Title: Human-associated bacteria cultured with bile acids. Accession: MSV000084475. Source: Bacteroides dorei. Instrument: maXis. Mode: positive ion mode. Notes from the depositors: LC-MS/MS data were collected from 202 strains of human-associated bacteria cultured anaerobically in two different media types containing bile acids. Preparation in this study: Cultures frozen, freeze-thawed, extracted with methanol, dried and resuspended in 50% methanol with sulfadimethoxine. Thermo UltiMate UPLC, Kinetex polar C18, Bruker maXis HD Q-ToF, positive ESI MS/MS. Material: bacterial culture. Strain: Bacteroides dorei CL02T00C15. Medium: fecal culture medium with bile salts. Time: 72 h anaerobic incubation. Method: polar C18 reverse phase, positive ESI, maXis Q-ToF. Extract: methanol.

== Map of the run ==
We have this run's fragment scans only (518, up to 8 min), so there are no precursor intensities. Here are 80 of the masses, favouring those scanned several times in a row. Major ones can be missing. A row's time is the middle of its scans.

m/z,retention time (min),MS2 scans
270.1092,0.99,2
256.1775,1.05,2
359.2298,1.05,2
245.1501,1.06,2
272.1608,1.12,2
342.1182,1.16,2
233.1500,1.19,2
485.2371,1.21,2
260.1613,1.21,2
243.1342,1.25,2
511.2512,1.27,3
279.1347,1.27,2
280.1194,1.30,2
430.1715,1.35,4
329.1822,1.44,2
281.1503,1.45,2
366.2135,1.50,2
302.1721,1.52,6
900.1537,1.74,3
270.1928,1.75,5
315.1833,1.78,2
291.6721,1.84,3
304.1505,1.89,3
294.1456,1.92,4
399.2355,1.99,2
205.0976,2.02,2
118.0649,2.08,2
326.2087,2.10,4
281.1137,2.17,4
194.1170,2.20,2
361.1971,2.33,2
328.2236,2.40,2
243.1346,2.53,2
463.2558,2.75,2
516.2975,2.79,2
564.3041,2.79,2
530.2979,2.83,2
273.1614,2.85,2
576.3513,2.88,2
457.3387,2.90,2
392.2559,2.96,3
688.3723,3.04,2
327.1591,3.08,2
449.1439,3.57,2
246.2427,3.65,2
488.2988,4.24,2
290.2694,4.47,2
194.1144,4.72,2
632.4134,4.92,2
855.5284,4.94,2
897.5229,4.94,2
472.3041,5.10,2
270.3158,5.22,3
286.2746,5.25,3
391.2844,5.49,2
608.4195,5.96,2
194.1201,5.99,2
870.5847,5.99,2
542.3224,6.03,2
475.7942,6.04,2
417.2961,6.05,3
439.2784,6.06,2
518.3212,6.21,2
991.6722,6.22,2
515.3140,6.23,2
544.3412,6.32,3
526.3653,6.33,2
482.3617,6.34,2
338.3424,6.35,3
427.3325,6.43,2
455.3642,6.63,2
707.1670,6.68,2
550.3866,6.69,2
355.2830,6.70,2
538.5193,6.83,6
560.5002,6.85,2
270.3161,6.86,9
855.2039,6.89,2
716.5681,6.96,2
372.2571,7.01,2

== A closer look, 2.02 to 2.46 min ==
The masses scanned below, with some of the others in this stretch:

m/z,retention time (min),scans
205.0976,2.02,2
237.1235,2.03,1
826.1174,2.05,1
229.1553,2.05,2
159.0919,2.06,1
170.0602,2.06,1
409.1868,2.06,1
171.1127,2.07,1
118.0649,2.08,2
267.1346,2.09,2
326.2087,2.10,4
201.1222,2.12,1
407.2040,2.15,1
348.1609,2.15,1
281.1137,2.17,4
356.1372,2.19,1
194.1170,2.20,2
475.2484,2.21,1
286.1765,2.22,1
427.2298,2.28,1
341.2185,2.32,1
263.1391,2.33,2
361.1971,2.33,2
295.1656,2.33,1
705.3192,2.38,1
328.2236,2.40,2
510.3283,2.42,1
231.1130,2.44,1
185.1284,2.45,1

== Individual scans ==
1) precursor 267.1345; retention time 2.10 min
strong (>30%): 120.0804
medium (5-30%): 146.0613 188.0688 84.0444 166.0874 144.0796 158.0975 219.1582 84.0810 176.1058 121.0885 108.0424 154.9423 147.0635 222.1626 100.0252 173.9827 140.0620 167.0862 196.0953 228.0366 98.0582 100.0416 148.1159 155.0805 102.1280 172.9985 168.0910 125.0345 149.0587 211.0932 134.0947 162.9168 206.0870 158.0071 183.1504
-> Tentatively H-Thr-Phe-OH, CC(O)C(N)C(=O)NC(Cc1ccccc1)C(=O)O or a related isomer (C13H18N2O4, [M+H]+). Class: Carboxylic acids and derivatives.
Assigned peaks: m/z 176.1058 C11H14NO+ loss of C2H5NO3 | m/z 155.0805 C7H11N2O2+ | m/z 149.0587 C9H9O2+ | m/z 125.0345 C5H5N2O2+ | m/z 121.0885 C8H11N+• | m/z 120.0804 C8H10N+ | m/z 84.0810 C5H10N+ | m/z 84.0444 C4H6NO+

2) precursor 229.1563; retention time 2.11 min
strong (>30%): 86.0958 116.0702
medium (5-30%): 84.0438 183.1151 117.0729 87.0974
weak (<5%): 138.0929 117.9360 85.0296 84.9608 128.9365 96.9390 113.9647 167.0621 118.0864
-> Likely formula C11H20N2O3 ([M+H]+, ion C11H21N2O3+). Class: Carboxylic acids and derivatives.
Assigned peaks: m/z 116.0702 C5H10NO2+ | m/z 86.0958 C5H12N+ | m/z 84.0438 C4H6NO+
Structure candidates for C11H20N2O3 [M+H]+, most likely first: H-Ile-Pro-OH, CCC(C)C(N)C(=O)N1CCCC1C(=O)O, p=0.05 | Leucylproline, CC(C)CC(N)C(=O)N1CCCC1C(=O)O, p=0.05 | none of these, p=0.90

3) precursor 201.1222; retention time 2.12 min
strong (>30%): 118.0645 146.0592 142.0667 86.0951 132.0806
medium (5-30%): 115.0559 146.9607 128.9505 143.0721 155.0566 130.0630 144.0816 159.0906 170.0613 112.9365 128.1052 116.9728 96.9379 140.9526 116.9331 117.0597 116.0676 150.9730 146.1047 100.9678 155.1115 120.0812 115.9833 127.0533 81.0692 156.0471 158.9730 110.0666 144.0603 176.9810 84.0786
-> Tentative composition C9H17N2O3+. A better scan would help confirm this. Some main peaks are unassigned, so the spectrum may be mixed.

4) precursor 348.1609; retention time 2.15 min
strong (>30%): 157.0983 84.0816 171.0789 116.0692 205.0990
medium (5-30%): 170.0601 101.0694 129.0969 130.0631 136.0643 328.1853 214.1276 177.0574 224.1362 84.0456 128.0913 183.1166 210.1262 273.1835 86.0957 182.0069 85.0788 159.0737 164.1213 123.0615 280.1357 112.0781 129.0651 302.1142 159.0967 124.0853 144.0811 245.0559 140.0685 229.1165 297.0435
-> Tentative composition C14H26N3O5S+. A better scan would help confirm this.

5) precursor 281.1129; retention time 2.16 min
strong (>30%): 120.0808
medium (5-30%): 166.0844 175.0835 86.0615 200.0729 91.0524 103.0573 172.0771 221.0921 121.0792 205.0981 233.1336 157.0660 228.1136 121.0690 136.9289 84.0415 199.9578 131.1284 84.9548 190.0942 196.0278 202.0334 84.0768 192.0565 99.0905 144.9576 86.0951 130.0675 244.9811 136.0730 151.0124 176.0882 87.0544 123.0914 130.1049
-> Tentatively Asp-Phe, NC(CC(=O)O)C(=O)NC(Cc1ccccc1)C(=O)O or a related isomer (C13H16N2O5, [M+H]+). Class: Carboxylic acids and derivatives.
Assigned peaks: m/z 221.0921 C11H13N2O3+ loss of C2H4O2 | m/z 205.0981 C11H13N2O2+ loss of C2H4O3 | m/z 123.0914 C7H11N2+ | m/z 120.0808 C8H10N+ | m/z 87.0544 C3H7N2O+

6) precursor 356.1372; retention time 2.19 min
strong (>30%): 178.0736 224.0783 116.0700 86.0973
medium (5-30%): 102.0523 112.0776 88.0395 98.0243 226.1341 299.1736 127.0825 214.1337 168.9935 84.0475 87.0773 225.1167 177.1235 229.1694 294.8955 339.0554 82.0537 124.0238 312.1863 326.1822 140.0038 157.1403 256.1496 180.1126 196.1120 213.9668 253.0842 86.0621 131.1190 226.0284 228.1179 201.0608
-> By mass alone: 116.0700 C5H10NO2+, 98.0243 C4H4NO2+, 88.0395 C3H6NO2+, 86.0973 C5H12N+.

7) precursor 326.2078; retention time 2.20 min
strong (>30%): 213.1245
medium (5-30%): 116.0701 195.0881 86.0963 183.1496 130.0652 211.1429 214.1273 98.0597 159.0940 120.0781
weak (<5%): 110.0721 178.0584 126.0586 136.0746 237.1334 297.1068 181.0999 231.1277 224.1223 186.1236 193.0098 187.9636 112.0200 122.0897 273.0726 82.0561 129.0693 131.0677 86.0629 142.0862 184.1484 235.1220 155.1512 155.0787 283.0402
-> Tentatively Ile-Pro-Pro, CCC(C)C(N)C(=O)N1CCCC1C(=O)N1CCCC1C(=O)O or a related isomer (C16H27N3O4, [M+H]+). Class: Polypeptides.
Assigned peaks: m/z 213.1245 C10H17N2O3+ | m/z 211.1429 C11H19N2O2+ | m/z 195.0881 C10H13NO3+• | m/z 183.1496 C10H19N2O+ | m/z 181.0999 C14H13+ | m/z 136.0746 C8H10NO+ | m/z 130.0652 C9H8N+ | m/z 116.0701 C5H10NO2+ | m/z 110.0721 C5H8N3+ | m/z 98.0597 C5H8NO+ | m/z 86.0963 C5H12N+

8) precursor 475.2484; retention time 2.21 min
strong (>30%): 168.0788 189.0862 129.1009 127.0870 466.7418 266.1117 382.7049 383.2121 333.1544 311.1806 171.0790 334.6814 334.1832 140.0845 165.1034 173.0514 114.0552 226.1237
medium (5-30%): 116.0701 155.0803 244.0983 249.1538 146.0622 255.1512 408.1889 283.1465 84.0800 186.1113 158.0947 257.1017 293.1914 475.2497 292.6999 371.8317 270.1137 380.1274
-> By mass alone: 127.0870 C6H11N2O+, 116.0701 C5H10NO2+, 114.0552 C5H8NO2+, 84.0800 C5H10N+.

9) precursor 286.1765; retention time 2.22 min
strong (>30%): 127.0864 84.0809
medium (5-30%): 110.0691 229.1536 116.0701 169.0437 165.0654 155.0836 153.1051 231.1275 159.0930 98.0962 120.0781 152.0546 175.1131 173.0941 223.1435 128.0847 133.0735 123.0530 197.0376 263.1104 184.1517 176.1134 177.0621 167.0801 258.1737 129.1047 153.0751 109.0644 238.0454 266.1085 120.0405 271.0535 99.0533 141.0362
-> Tentative composition C13H24N3O4+.
Assigned peaks: m/z 229.1536 C11H21N2O3+ loss of C2H3NO | m/z 223.1435 C12H19N2O2+ loss of CH5NO2 | m/z 173.0941 C10H11N3+• | m/z 127.0864 C6H11N2O+ | m/z 116.0701 C5H10NO2+ | m/z 109.0644 C7H9O+ | m/z 98.0962 C6H12N+ | m/z 84.0809 C5H10N+
Structure candidates for C13H23N3O4 [M+H]+, most likely first: Gly-Pro-Leu, CC(C)CC(NC(=O)C1CCCN1C(=O)CN)C(=O)O, p=0.19 | Gly-Pro-Ile, CCC(C)C(NC(=O)C1CCCN1C(=O)CN)C(=O)O, p=0.03 | none of these, p=0.78

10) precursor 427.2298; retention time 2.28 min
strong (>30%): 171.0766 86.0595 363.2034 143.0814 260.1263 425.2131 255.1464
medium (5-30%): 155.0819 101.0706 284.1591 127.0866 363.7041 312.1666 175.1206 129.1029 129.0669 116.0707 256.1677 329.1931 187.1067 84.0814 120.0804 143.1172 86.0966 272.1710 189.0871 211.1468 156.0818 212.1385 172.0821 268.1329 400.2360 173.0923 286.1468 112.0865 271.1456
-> By mass alone: 143.0814 C6H11N2O2+, 129.1029 C6H13N2O+, 120.0804 C8H10N+, 116.0707 C5H10NO2+, 112.0865 C5H10N3+, 101.0706 C4H9N2O+, 86.0966 C5H12N+, 86.0595 C4H8NO+, 84.0814 C5H10N+.

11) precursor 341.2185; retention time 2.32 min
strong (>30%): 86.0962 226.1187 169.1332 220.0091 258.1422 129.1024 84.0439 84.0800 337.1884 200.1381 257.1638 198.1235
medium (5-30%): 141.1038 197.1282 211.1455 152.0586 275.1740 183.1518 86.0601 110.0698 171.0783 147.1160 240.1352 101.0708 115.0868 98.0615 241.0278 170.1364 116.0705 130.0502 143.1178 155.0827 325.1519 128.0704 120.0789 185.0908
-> Likely formula C16H28N4O4 ([M+H]+, ion C16H29N4O4+).
Assigned peaks: m/z 226.1187 C10H16N3O3+ | m/z 200.1381 C9H18N3O2+ | m/z 198.1235 C9H16N3O2+ | m/z 197.1282 C10H17N2O2+ | m/z 185.0908 C8H13N2O3+ | m/z 171.0783 C10H9N3+• | m/z 169.1332 C9H17N2O+ | m/z 152.0586 C7H8N2O2+• | m/z 147.1160 C11H15+ | m/z 143.1178 C7H15N2O+ | m/z 130.0502 C5H8NO3+ | m/z 129.1024 C6H13N2O+ | m/z 128.0704 C6H10NO2+ | m/z 116.0705 C5H10NO2+ | m/z 115.0868 C5H11N2O+ | m/z 101.0708 C4H9N2O+ | m/z 86.0962 C5H12N+ | m/z 86.0601 C4H8NO+ | m/z 84.0800 C5H10N+ | m/z 84.0439 C4H6NO+

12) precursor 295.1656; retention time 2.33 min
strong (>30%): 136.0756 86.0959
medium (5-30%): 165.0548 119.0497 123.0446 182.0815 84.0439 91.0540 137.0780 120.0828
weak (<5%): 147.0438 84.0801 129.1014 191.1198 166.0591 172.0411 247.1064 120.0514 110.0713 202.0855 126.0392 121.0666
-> Tentatively H-Leu-Tyr-OH, CC(C)CC(N)C(=O)NC(Cc1ccc(O)cc1)C(=O)O or a related isomer (C15H22N2O4, [M+H]+). Class: Carboxylic acids and derivatives.
Assigned peaks: m/z 182.0815 C9H12NO3+ | m/z 165.0548 C9H9O3+ | m/z 147.0438 C9H7O2+ | m/z 136.0756 C8H10NO+ | m/z 129.1014 C6H13N2O+ | m/z 123.0446 C7H7O2+ | m/z 119.0497 C8H7O+ | m/z 91.0540 C7H7+ | m/z 86.0959 C5H12N+ | m/z 84.0801 C5H10N+ | m/z 84.0439 C4H6NO+

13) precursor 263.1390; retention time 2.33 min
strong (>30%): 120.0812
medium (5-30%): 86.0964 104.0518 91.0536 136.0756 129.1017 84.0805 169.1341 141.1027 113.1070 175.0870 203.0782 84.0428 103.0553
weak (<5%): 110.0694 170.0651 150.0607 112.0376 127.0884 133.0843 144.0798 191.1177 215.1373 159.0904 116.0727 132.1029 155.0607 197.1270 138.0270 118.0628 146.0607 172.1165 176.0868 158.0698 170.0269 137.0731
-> Likely formula C14H18N2O3 ([M+H]+, ion C14H19N2O3+). Class: Carboxylic acids and derivatives.
Assigned peaks: m/z 175.0870 C10H11N2O+ loss of C4H8O2 | m/z 144.0798 C10H10N+ | m/z 141.1027 C7H13N2O+ | m/z 136.0756 C8H10NO+ | m/z 129.1017 C6H13N2O+ | m/z 120.0812 C8H10N+ | m/z 113.1070 C6H13N2+ | m/z 91.0536 C7H7+ | m/z 86.0964 C5H12N+ | m/z 84.0805 C5H10N+
Structure candidates for C14H18N2O3 [M+H]+, most likely first: Prolylyphenylalanine, O=C(O)C(Cc1ccccc1)NC(=O)C1CCCN1, p=0.25 | none of these, p=0.75

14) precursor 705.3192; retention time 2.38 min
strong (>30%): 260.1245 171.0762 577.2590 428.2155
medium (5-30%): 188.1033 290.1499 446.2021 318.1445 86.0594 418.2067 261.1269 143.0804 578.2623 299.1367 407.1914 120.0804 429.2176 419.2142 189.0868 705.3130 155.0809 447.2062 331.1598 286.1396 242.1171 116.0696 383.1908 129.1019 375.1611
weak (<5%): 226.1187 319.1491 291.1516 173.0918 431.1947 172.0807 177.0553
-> Likely formula C31H44N8O11 ([M+H]+, ion C31H45N8O11+).
Assigned peaks: m/z 705.3130 precursor | m/z 290.1499 C15H20N3O3+ | m/z 242.1171 C15H16NO2+ | m/z 226.1187 C10H16N3O3+ | m/z 189.0868 C7H13N2O4+ | m/z 188.1033 C7H14N3O3+ | m/z 171.0762 C7H11N2O3+ | m/z 155.0809 C7H11N2O2+ | m/z 129.1019 C6H13N2O+ | m/z 120.0804 C8H10N+ | m/z 116.0696 C5H10NO2+ | m/z 86.0594 C4H8NO+

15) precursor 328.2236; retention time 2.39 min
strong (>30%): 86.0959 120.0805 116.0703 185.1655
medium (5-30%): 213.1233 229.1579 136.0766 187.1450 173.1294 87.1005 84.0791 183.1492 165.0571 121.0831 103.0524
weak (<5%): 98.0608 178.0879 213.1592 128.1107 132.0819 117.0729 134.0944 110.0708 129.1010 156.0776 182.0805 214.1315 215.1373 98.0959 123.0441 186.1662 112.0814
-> Likely formula C16H29N3O4 ([M+H]+, ion C16H30N3O4+). Class: Carboxylic acids and derivatives.
Assigned peaks: m/z 213.1592 C11H21N2O2+ | m/z 213.1233 C10H17N2O3+ | m/z 187.1450 C9H19N2O2+ | m/z 185.1655 C10H21N2O+ | m/z 183.1492 C10H19N2O+ | m/z 173.1294 C8H17N2O2+ | m/z 136.0766 C8H10NO+ | m/z 120.0805 C8H10N+ | m/z 116.0703 C5H10NO2+ | m/z 98.0608 C5H8NO+ | m/z 86.0959 C5H12N+
Structure candidates for C16H29N3O4 [M+H]+, most likely first: Leu-Val-Pro, CC(C)CC(N)C(=O)NC(C(=O)N1CCCC1C(=O)O)C(C)C, p=0.07 | Val-Leu-Pro, CC(C)CC(NC(=O)C(N)C(C)C)C(=O)N1CCCC1C(=O)O, p=0.05 | Ile-Val-Pro, CCC(C)C(N)C(=O)NC(C(=O)N1CCCC1C(=O)O)C(C)C, p=0.04 | none of these, p=0.84

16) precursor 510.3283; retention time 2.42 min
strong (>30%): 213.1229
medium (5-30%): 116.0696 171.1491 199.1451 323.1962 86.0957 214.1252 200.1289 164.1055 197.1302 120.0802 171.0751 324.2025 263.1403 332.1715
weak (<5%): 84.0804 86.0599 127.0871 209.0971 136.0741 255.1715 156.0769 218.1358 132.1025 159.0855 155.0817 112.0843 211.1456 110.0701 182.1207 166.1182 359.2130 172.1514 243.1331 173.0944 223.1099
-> By mass alone: 120.0802 C8H10N+, 116.0696 C5H10NO2+, 86.0957 C5H12N+.

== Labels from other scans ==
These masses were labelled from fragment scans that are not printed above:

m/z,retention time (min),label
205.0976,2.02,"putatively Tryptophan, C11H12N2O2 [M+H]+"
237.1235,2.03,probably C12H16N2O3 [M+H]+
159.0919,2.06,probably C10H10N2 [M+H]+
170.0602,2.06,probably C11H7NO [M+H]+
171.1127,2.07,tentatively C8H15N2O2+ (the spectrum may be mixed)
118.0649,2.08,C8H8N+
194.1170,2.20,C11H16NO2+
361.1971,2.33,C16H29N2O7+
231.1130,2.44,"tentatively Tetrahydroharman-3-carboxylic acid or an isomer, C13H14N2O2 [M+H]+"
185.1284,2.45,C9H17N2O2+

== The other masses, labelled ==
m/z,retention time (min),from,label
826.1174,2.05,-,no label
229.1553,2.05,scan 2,probably C11H20N2O3 [M+H]+
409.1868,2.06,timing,probably [2M+H]+ of the molecule that gives 205.0976 (putatively Tryptophan)
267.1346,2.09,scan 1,"tentatively H-Thr-Phe-OH or an isomer, C13H18N2O4 [M+H]+"
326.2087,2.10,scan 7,"tentatively Ile-Pro-Pro or an isomer, C16H27N3O4 [M+H]+"
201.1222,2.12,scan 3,tentatively C9H17N2O3+ (the spectrum may be mixed)
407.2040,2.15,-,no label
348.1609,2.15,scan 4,tentatively C14H26N3O5S+
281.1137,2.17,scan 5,"tentatively Asp-Phe or an isomer, C13H16N2O5 [M+H]+"
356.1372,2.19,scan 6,no label
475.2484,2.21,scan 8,no label
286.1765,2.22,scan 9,tentatively C13H24N3O4+
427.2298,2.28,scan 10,no label
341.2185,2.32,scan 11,probably C16H28N4O4 [M+H]+
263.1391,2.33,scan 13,probably C14H18N2O3 [M+H]+
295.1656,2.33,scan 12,"tentatively H-Leu-Tyr-OH or an isomer, C15H22N2O4 [M+H]+"
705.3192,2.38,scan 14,probably C31H44N8O11 [M+H]+
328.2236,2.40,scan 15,probably C16H29N3O4 [M+H]+
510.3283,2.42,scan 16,no label

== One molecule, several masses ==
- At 2.02 min, 2 masses probably come from one molecule, putatively Tryptophan (C11H12N2O2): 205.0976 [M+H]+ and 409.1868 [2M+H]+.